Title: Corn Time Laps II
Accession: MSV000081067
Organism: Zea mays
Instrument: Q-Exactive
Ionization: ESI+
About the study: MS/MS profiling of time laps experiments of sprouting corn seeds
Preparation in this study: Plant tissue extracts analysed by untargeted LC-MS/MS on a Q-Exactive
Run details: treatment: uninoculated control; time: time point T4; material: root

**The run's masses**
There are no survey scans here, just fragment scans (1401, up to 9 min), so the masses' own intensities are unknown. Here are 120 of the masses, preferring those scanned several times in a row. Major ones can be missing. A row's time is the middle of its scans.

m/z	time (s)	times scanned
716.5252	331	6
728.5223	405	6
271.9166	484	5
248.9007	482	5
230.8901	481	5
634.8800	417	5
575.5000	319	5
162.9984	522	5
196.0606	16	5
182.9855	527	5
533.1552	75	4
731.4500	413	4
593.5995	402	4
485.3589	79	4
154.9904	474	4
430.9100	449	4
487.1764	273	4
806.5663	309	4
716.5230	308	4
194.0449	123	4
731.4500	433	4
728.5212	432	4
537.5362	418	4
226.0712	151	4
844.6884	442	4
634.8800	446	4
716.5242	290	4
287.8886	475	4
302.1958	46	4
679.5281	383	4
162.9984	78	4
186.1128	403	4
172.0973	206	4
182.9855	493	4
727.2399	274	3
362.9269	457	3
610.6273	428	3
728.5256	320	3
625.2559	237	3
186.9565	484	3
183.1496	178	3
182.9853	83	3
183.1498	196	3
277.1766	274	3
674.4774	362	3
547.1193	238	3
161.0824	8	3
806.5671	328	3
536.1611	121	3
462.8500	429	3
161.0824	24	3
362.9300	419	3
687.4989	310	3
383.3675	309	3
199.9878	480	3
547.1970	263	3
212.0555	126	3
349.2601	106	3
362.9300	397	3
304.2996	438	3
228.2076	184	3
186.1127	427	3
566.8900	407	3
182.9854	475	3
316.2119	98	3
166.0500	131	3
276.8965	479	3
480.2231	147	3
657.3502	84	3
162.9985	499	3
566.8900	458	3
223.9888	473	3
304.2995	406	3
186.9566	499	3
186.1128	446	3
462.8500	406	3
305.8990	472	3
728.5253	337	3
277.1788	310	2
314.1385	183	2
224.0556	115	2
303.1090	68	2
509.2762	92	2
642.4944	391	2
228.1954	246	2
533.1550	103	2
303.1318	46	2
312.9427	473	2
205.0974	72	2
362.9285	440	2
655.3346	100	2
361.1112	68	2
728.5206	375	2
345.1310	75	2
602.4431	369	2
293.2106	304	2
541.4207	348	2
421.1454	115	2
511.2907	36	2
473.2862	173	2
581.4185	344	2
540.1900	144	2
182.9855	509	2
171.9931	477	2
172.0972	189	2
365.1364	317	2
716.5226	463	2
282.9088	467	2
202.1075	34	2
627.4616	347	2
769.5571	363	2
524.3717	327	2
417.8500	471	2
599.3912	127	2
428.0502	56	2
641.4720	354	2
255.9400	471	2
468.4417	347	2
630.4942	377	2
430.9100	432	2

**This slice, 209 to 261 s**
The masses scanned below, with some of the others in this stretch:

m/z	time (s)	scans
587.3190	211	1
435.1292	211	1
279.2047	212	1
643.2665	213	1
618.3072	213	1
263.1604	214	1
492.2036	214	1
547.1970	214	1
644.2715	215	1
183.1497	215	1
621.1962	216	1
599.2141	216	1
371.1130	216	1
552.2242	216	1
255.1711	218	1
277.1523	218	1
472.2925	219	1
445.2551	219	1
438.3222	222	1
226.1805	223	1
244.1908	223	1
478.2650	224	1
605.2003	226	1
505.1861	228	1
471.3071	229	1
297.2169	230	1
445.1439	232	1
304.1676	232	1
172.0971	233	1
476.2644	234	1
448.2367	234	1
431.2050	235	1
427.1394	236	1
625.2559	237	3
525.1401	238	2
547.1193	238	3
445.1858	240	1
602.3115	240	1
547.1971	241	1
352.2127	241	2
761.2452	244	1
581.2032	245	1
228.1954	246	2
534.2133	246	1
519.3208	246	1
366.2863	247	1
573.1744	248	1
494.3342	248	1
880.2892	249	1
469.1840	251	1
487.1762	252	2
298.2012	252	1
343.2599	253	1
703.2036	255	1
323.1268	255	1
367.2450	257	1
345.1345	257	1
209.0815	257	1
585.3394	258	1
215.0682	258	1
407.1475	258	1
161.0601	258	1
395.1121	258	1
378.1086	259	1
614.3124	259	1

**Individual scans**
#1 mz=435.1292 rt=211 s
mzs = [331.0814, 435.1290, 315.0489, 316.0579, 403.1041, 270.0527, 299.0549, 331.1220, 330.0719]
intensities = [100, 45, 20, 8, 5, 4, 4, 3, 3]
Tentative composition C21H23O10+.
Peak assignments: 435.1290 = C21H23O10+ precursor; 403.1041 = C20H19O9+ (loss of CH4O); 331.0814 = C17H15O7+ (loss of C4H8O3); 315.0489 = C16H11O7+ (loss of C5H12O3)

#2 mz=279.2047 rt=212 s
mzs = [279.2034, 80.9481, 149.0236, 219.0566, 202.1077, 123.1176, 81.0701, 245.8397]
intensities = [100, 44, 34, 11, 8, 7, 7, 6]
Ion formula C14H28N2NaO2+; adduct and structure open. This ion alone may not settle the call.

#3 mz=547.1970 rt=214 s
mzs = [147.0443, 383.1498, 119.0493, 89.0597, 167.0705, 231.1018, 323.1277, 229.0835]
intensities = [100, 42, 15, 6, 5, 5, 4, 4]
Tentative composition C31H31O9+.
Peak assignments: 383.1498 = C22H23O6+ (loss of C9H8O3); 323.1277 = C20H19O4+; 231.1018 = C14H15O3+; 167.0705 = C9H11O3+; 147.0443 = C9H7O2+; 119.0493 = C8H7O+

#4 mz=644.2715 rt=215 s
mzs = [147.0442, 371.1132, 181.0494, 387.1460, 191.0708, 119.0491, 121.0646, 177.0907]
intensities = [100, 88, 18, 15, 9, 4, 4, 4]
Candidate ion formulas, none certain: C33H42NO12+ 0.47. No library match.

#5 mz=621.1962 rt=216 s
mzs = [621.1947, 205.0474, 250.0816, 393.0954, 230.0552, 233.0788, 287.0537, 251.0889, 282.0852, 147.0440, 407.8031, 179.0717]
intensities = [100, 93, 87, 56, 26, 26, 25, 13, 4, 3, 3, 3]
C31H34NaO12+; most likely C31H34O12 as [M+Na]+. No structure assigned.
Peak assignments: 621.1947 = C31H34NaO12+ precursor; 251.0889 = C11H16NaO5+; 250.0816 = C11H15NaO5+•; 233.0788 = C11H14NaO4+; 230.0552 = C11H11NaO4+•; 205.0474 = C9H10NaO4+
Chance of each structure for C31H34O12 [M+Na]+: COc1cc(C(O)C(CO)Oc2c(OC)cc(C3Oc4c(O)cc(C=CC=O)cc4C3CO)cc2OC)cc(OC)c1O (in silico) (12%); COc1cc(C(O)C(CO)Oc2c(OC)cc(C3Oc4c(OC)cc(C=CC(=O)O)cc4C3CO)cc2OC)ccc1O (in silico) (3%); none of these (85%)

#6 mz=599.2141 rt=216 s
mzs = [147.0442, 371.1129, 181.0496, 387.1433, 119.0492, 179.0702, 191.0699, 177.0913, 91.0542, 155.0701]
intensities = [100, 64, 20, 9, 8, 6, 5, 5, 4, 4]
Comes out with scan 5, and together they fit one molecule, C31H34O12, as [M+Na]+ there and [M+H]+ here. So this ion is probably C31H35O12+.
Peak assignments: 387.1433 = C21H23O7+; 371.1129 = C20H19O7+; 191.0699 = C11H11O3+; 181.0496 = C9H9O4+; 179.0702 = C10H11O3+; 177.0913 = C11H13O2+; 147.0442 = C9H7O2+; 119.0492 = C8H7O+

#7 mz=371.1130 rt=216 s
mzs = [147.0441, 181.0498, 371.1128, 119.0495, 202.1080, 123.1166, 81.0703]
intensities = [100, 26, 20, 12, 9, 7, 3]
C20H19O7+; most likely C20H18O7 as [M+H]+. No structure assigned.
Peak assignments: 371.1128 = C20H19O7+ precursor; 181.0498 = C9H9O4+ (loss of C11H10O3); 147.0441 = C9H7O2+; 119.0495 = C8H7O+
Chance of each structure for C20H18O7 [M+H]+: COc1cc(C=CC(=O)OC(=O)C=Cc2ccc(O)cc2)cc(OC)c1O (9%); COc1cc(C=CC(=O)Oc2ccc(C=CC(=O)O)cc2)cc(OC)c1O (in silico) (5%); COc1cc(C=CC(=O)O)cc(OC)c1OC(=O)C=Cc1ccc(O)cc1 (in silico) (3%); none of these (83%)

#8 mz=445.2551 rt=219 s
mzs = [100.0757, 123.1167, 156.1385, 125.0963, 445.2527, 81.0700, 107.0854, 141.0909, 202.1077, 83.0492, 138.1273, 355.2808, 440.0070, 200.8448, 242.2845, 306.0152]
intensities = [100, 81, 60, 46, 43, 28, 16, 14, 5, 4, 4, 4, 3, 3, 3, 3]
By mass alone: 156.1385 C9H18NO+, 125.0963 C8H13O+, 123.1167 C9H15+, 107.0854 C8H11+, 81.0700 C6H9+. Candidate ion formulas, none certain: C21H37N2O8+ 0.35. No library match.

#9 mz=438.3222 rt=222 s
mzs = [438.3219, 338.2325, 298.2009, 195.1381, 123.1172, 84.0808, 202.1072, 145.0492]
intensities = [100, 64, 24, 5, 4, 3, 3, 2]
Precursor ion composition C25H44NO5+; no structure assigned.
Peak assignments: 438.3219 = C25H44NO5+ precursor; 338.2325 = C19H32NO4+ (loss of C6H12O); 298.2009 = C16H28NO4+ (loss of C9H16O); 195.1381 = C12H19O2+; 123.1172 = C9H15+; 84.0808 = C5H10N+

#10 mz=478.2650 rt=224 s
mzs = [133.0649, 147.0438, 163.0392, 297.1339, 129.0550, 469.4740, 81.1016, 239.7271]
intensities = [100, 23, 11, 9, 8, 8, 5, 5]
Candidate ion formulas, none certain: C22H40NO10+ 0.55. Top candidate: [M+NH4]+ of C22H36O10. Under C22H40NO10+: fragments: 163.0392 C9H7O3+, 147.0438 C9H7O2+, 133.0649 C9H9O+, 129.0550 C6H9O3+. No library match.

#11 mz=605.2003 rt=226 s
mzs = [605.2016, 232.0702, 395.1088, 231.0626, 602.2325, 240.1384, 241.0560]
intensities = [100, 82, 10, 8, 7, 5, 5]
Tentative composition C31H34NaO11+.
Peak assignments: 605.2016 = C31H34NaO11+ precursor; 395.1088 = C20H20NaO7+; 241.0560 = C7H13O9+; 232.0702 = C11H13NaO4+•; 231.0626 = C11H12NaO4+

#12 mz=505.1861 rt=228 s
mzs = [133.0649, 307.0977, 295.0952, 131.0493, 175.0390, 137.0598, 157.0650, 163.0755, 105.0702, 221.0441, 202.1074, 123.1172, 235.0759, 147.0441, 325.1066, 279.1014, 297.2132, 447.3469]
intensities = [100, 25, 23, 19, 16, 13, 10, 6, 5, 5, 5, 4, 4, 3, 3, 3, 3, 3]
By mass alone: 105.0702 C8H9+. Candidate ion formulas, none certain: C29H29O8+ 0.48; C21H33N2O10S+ 0.12. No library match.

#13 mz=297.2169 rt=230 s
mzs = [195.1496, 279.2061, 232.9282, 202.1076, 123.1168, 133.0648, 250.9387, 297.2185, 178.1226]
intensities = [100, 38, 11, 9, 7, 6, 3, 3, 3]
C16H29N2O3+; most likely C16H28N2O3 as [M+H]+. No structure assigned.
Peak assignments: 297.2185 = C16H29N2O3+ precursor; 279.2061 = C16H27N2O2+ (loss of H2O); 195.1496 = C11H19N2O+ (loss of C5H10O2); 133.0648 = C9H9O+; 123.1168 = C9H15+ (loss of C7H14N2O3)

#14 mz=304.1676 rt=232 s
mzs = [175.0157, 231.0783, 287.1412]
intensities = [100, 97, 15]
C14H27NO4P+; most likely C14H23O4P as [M+NH4]+. No structure assigned.
Peak assignments: 287.1412 = C14H24O4P+ (loss of NH3); 231.0783 = C10H16O4P+ (loss of C4H11N); 175.0157 = C6H8O4P+ (loss of C8H19N)
Chance of each structure for C14H23O4P [M+NH4]+: dibutyl phenyl phosphate, CCCCOP(=O)(OCCCC)Oc1ccccc1 (10%); (2,4-ditert-butylphenyl) dihydrogen phosphate, CC(C)(C)c1ccc(OP(=O)(O)O)c(C(C)(C)C)c1 (9%); (3,5-ditert-butylphenyl) dihydrogen phosphate, CC(C)(C)c1cc(OP(=O)(O)O)cc(C(C)(C)C)c1 (5%); none of these (76%)

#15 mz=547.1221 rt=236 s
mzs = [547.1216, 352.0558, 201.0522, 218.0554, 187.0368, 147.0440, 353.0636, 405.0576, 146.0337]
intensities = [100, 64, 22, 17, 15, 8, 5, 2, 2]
C27H24NaO11+; most likely C27H24O11 as [M+Na]+. No structure assigned.
Peak assignments: 547.1216 = C27H24NaO11+ precursor; 353.0636 = C17H14NaO7+ (loss of C10H10O4); 352.0558 = C17H13NaO7+•; 218.0554 = C10H11NaO4+•; 201.0522 = C10H10NaO3+; 187.0368 = C9H8NaO3+; 147.0440 = C9H7O2+

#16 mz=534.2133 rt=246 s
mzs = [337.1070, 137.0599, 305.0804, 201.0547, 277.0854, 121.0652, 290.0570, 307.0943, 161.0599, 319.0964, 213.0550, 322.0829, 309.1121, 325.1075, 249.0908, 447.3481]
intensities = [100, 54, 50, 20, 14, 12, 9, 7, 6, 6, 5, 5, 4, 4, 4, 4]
Ion formula C30H32NO8+; adduct and structure open. Likely class: 2-arylbenzofuran flavonoids.
Peak assignments: 337.1070 = C20H17O5+ (loss of C10H15NO3); 319.0964 = C20H15O4+; 309.1121 = C19H17O4+; 305.0804 = C19H13O4+; 277.0854 = C18H13O3+; 213.0550 = C13H9O3+; 201.0547 = C12H9O3+; 161.0599 = C10H9O2+; 137.0599 = C8H9O2+; 121.0652 = C8H9O+

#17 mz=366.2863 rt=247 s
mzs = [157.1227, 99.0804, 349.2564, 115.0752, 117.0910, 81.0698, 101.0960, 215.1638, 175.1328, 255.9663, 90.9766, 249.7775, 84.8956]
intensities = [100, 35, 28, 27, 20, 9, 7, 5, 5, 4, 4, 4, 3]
C18H40NO6+; most likely C18H36O6 as [M+NH4]+. No structure assigned.
Peak assignments: 175.1328 = C9H19O3+ (loss of C9H21NO3); 157.1227 = C9H17O2+; 117.0910 = C6H13O2+; 115.0752 = C6H11O2+; 101.0960 = C6H13O+; 99.0804 = C6H11O+; 81.0698 = C6H9+
Chance of each structure for C18H36O6 [M+NH4]+: C=CCOCC(C)OCC(C)OCC(C)OCC(C)OCC(C)O (17%); CC1COC(C)COC(C)COC(C)COC(C)COC(C)CO1 (11%); 1,5,9,13,17,21-hexaoxacyclotetracosane, C1COCCCOCCCOCCCOCCCOCCCOC1 (7%); C=CCOC(C)COC(C)COC(C)COC(C)COC(C)CO (4%); none of these (61%)

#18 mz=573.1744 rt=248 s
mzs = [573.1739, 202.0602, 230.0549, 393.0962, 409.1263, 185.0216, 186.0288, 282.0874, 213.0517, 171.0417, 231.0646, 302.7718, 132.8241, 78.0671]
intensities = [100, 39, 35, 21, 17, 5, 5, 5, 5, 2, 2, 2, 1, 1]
Tentative composition C30H30NaO10+.
Peak assignments: 573.1739 = C30H30NaO10+ precursor; 230.0549 = C11H11NaO4+•; 213.0517 = C11H10NaO3+; 202.0602 = C10H11NaO3+•; 186.0288 = C9H7NaO3+•; 185.0216 = C9H6NaO3+; 171.0417 = C9H8NaO2+

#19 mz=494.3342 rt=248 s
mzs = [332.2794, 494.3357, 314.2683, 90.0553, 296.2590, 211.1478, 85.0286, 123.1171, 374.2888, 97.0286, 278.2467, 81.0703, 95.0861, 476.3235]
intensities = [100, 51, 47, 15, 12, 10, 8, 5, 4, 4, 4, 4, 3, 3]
C24H48NO9+; most likely C24H47NO9 as [M+H]+. No structure assigned. Likely class: Fatty Acyls.
Peak assignments: 494.3357 = C24H48NO9+ precursor; 374.2888 = C20H40NO5+ (loss of C4H8O4); 332.2794 = C18H38NO4+ (loss of C6H10O5); 314.2683 = C18H36NO3+ (loss of C6H12O6); 296.2590 = C18H34NO2+ (loss of C6H14O7); 211.1478 = C16H19+; 123.1171 = C9H15+; 97.0286 = C5H5O2+; 90.0553 = C3H8NO2+; 85.0286 = C4H5O2+

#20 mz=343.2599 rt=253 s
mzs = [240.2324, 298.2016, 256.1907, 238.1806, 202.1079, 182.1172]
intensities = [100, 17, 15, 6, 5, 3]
Level 4: C18H34N2O4 | [M+H]+.
Peak assignments: 298.2016 = C16H28NO4+ (loss of C2H7N); 256.1907 = C14H26NO3+ (loss of C4H9NO); 240.2324 = C15H30NO+ (loss of C3H5NO3); 238.1806 = C14H24NO2+ (loss of C4H11NO2); 202.1079 = C9H16NO4+ (loss of C9H19N)

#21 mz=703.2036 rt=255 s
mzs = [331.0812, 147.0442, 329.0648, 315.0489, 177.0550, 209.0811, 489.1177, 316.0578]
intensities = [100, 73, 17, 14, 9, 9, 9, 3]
Tentative composition C37H35O14+.
Peak assignments: 489.1177 = C27H21O9+; 331.0812 = C17H15O7+; 329.0648 = C17H13O7+; 315.0489 = C16H11O7+; 209.0811 = C11H13O4+; 177.0550 = C10H9O3+; 147.0442 = C9H7O2+

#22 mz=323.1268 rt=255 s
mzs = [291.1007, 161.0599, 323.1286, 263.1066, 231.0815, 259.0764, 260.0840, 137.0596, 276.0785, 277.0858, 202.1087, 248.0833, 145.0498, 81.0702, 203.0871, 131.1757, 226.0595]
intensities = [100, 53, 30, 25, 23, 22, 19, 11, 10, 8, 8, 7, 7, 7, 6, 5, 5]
Ion formula C20H19O4+; adduct and structure open.
Peak assignments: 323.1286 = C20H19O4+ precursor; 291.1007 = C19H15O3+ (loss of CH4O); 277.0858 = C18H13O3+ (loss of C2H6O); 263.1066 = C18H15O2+ (loss of C2H4O2); 260.0840 = C18H12O2+•; 259.0764 = C18H11O2+; 231.0815 = C17H11O+ (loss of C3H8O3); 161.0599 = C10H9O2+ (loss of C10H10O2); 145.0498 = C6H9O4+ (loss of C14H10); 137.0596 = C8H9O2+ (loss of C12H10O2); 81.0702 = C6H9+

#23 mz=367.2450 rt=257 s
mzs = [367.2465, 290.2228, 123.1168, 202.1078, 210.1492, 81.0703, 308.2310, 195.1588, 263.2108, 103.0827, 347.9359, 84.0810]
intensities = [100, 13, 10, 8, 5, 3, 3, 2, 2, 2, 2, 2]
By mass alone: 123.1168 C9H15+, 84.0810 C5H10N+, 81.0703 C6H9+. Possible markers: 84.0810 (lysine or pipecolate immonium). No formula scored well. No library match.

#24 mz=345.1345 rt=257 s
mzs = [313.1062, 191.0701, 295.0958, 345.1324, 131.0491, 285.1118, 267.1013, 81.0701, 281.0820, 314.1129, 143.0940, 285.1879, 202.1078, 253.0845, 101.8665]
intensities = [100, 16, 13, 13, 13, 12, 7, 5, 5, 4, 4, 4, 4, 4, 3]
Ion formula C19H21O6+; adduct and structure open.
Peak assignments: 345.1324 = C19H21O6+ precursor; 313.1062 = C18H17O5+ (loss of CH4O); 295.0958 = C18H15O4+; 285.1118 = C17H17O4+ (loss of C2H4O2); 281.0820 = C17H13O4+; 267.1013 = C17H15O3+ (loss of C2H6O3); 191.0701 = C11H11O3+ (loss of C8H10O3); 131.0491 = C9H7O+; 81.0701 = C6H9+

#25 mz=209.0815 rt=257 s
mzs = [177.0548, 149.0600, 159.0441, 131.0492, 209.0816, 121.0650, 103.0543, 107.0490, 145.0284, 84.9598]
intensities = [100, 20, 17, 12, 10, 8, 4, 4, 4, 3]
Ion formula C11H13O4+; adduct and structure open.
Peak assignments: 209.0816 = C11H13O4+ precursor; 177.0548 = C10H9O3+ (loss of CH4O); 159.0441 = C10H7O2+; 149.0600 = C9H9O2+ (loss of C2H4O2); 131.0492 = C9H7O+ (loss of C2H6O3); 121.0650 = C8H9O+ (loss of C3H4O3); 103.0543 = C8H7+ (loss of C3H6O4)

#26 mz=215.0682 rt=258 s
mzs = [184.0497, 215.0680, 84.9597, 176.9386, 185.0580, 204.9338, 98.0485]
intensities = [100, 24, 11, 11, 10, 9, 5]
Ion formula C11H12NaO3+; adduct and structure open. This ion alone may not settle the call.
Peak assignments: 215.0680 = C11H12NaO3+ precursor; 185.0580 = C10H10NaO2+ (loss of CH2O); 184.0497 = C10H9NaO2+•

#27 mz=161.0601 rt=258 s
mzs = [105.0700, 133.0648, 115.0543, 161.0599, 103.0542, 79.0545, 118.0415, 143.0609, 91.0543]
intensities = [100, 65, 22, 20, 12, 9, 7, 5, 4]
Ion formula C10H9O2+; adduct and structure open.
Peak assignments: 161.0599 = C10H9O2+ precursor; 133.0648 = C9H9O+ (loss of CO); 115.0543 = C9H7+ (loss of CH2O2); 105.0700 = C8H9+ (loss of C2O2); 103.0542 = C8H7+ (loss of C2H2O2); 91.0543 = C7H7+ (loss of C3H2O2); 79.0545 = C6H7+ (loss of C4H2O2)

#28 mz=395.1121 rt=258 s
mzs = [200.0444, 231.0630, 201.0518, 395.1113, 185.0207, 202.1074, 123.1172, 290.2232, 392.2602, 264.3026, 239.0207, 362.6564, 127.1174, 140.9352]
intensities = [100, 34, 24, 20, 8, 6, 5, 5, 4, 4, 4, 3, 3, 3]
Tentative composition C20H20NaO7+.
Peak assignments: 395.1113 = C20H20NaO7+ precursor; 231.0630 = C11H12NaO4+ (loss of C9H8O3); 201.0518 = C10H10NaO3+ (loss of C10H10O4); 200.0444 = C10H9NaO3+•; 185.0207 = C9H6NaO3+; 123.1172 = C9H15+

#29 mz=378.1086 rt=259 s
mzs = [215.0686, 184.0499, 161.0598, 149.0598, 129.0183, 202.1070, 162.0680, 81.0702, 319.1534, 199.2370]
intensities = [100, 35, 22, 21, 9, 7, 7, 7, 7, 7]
Candidate ion formulas, none certain: C20H16N3O5+ 0.65. Top candidate: [M+H]+ of C20H15N3O5. Under C20H16N3O5+: assigned product ions: 184.0499 C10H6N3O+, 161.0598 C10H9O2+, 149.0598 C9H9O2+, 129.0183 C5H5O4+, 81.0702 C6H9+. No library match.

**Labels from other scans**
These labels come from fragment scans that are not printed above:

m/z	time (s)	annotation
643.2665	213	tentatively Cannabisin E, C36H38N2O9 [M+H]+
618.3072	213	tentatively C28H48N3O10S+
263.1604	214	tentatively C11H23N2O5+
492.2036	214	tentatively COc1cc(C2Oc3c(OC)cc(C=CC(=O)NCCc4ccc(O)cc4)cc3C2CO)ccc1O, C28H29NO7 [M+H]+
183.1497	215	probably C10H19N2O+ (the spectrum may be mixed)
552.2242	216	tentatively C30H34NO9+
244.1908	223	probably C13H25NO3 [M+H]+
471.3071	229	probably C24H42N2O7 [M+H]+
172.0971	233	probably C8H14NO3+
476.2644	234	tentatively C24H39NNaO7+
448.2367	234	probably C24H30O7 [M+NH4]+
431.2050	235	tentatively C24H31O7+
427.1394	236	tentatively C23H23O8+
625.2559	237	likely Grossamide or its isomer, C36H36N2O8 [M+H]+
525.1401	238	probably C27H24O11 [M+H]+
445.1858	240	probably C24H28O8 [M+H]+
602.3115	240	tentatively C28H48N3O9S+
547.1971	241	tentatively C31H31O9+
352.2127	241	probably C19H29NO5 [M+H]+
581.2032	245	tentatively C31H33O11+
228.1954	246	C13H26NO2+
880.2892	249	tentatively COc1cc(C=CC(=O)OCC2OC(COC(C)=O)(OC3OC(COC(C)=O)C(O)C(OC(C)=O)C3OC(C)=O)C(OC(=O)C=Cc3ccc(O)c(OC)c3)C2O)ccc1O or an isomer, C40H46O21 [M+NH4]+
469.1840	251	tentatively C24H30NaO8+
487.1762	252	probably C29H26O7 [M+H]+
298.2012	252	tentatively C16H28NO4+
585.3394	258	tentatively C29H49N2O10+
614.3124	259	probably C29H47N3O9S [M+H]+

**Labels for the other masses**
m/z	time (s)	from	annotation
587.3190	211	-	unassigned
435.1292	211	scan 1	tentatively C21H23O10+
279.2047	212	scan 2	probably C14H28N2NaO2+
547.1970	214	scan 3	tentatively C31H31O9+
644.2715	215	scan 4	unassigned
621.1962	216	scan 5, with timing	probably [M+Na]+ of the molecule that gives 599.2141 (C31H34O12)
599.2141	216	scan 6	probably C31H34O12 [M+H]+
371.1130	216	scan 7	probably C20H18O7 [M+H]+
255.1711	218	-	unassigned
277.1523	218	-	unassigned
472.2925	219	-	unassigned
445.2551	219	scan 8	unassigned
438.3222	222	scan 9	C25H44NO5+
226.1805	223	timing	probably [M+H-H2O]+ of the molecule that gives 244.1908 (C13H25NO3)
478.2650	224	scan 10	unassigned
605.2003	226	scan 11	tentatively C31H34NaO11+
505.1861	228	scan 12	unassigned
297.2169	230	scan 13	probably C16H28N2O3 [M+H]+
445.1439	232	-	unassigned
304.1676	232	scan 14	probably C14H23O4P [M+NH4]+
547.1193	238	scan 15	probably C27H24O11 [M+Na]+
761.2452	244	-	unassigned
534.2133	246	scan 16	C30H32NO8+
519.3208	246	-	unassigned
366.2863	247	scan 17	probably C18H36O6 [M+NH4]+
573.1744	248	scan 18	tentatively C30H30NaO10+
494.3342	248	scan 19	probably C24H47NO9 [M+H]+
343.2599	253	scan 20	probably C18H34N2O4 [M+H]+
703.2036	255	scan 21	tentatively C37H35O14+
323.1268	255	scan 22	C20H19O4+
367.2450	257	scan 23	unassigned
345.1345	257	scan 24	C19H21O6+
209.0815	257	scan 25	C11H13O4+
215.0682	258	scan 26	probably C11H12NaO3+
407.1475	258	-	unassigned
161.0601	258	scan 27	C10H9O2+
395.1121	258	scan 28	tentatively C20H20NaO7+
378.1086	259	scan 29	unassigned

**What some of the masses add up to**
- At 216 s, 2 masses probably come from one molecule, C31H34O12: 599.2141 [M+H]+ and 621.1962 [M+Na]+.
- At 223 s, 2 masses probably come from one molecule, C13H25NO3: 244.1908 [M+H]+ and 226.1805 [M+H-H2O]+.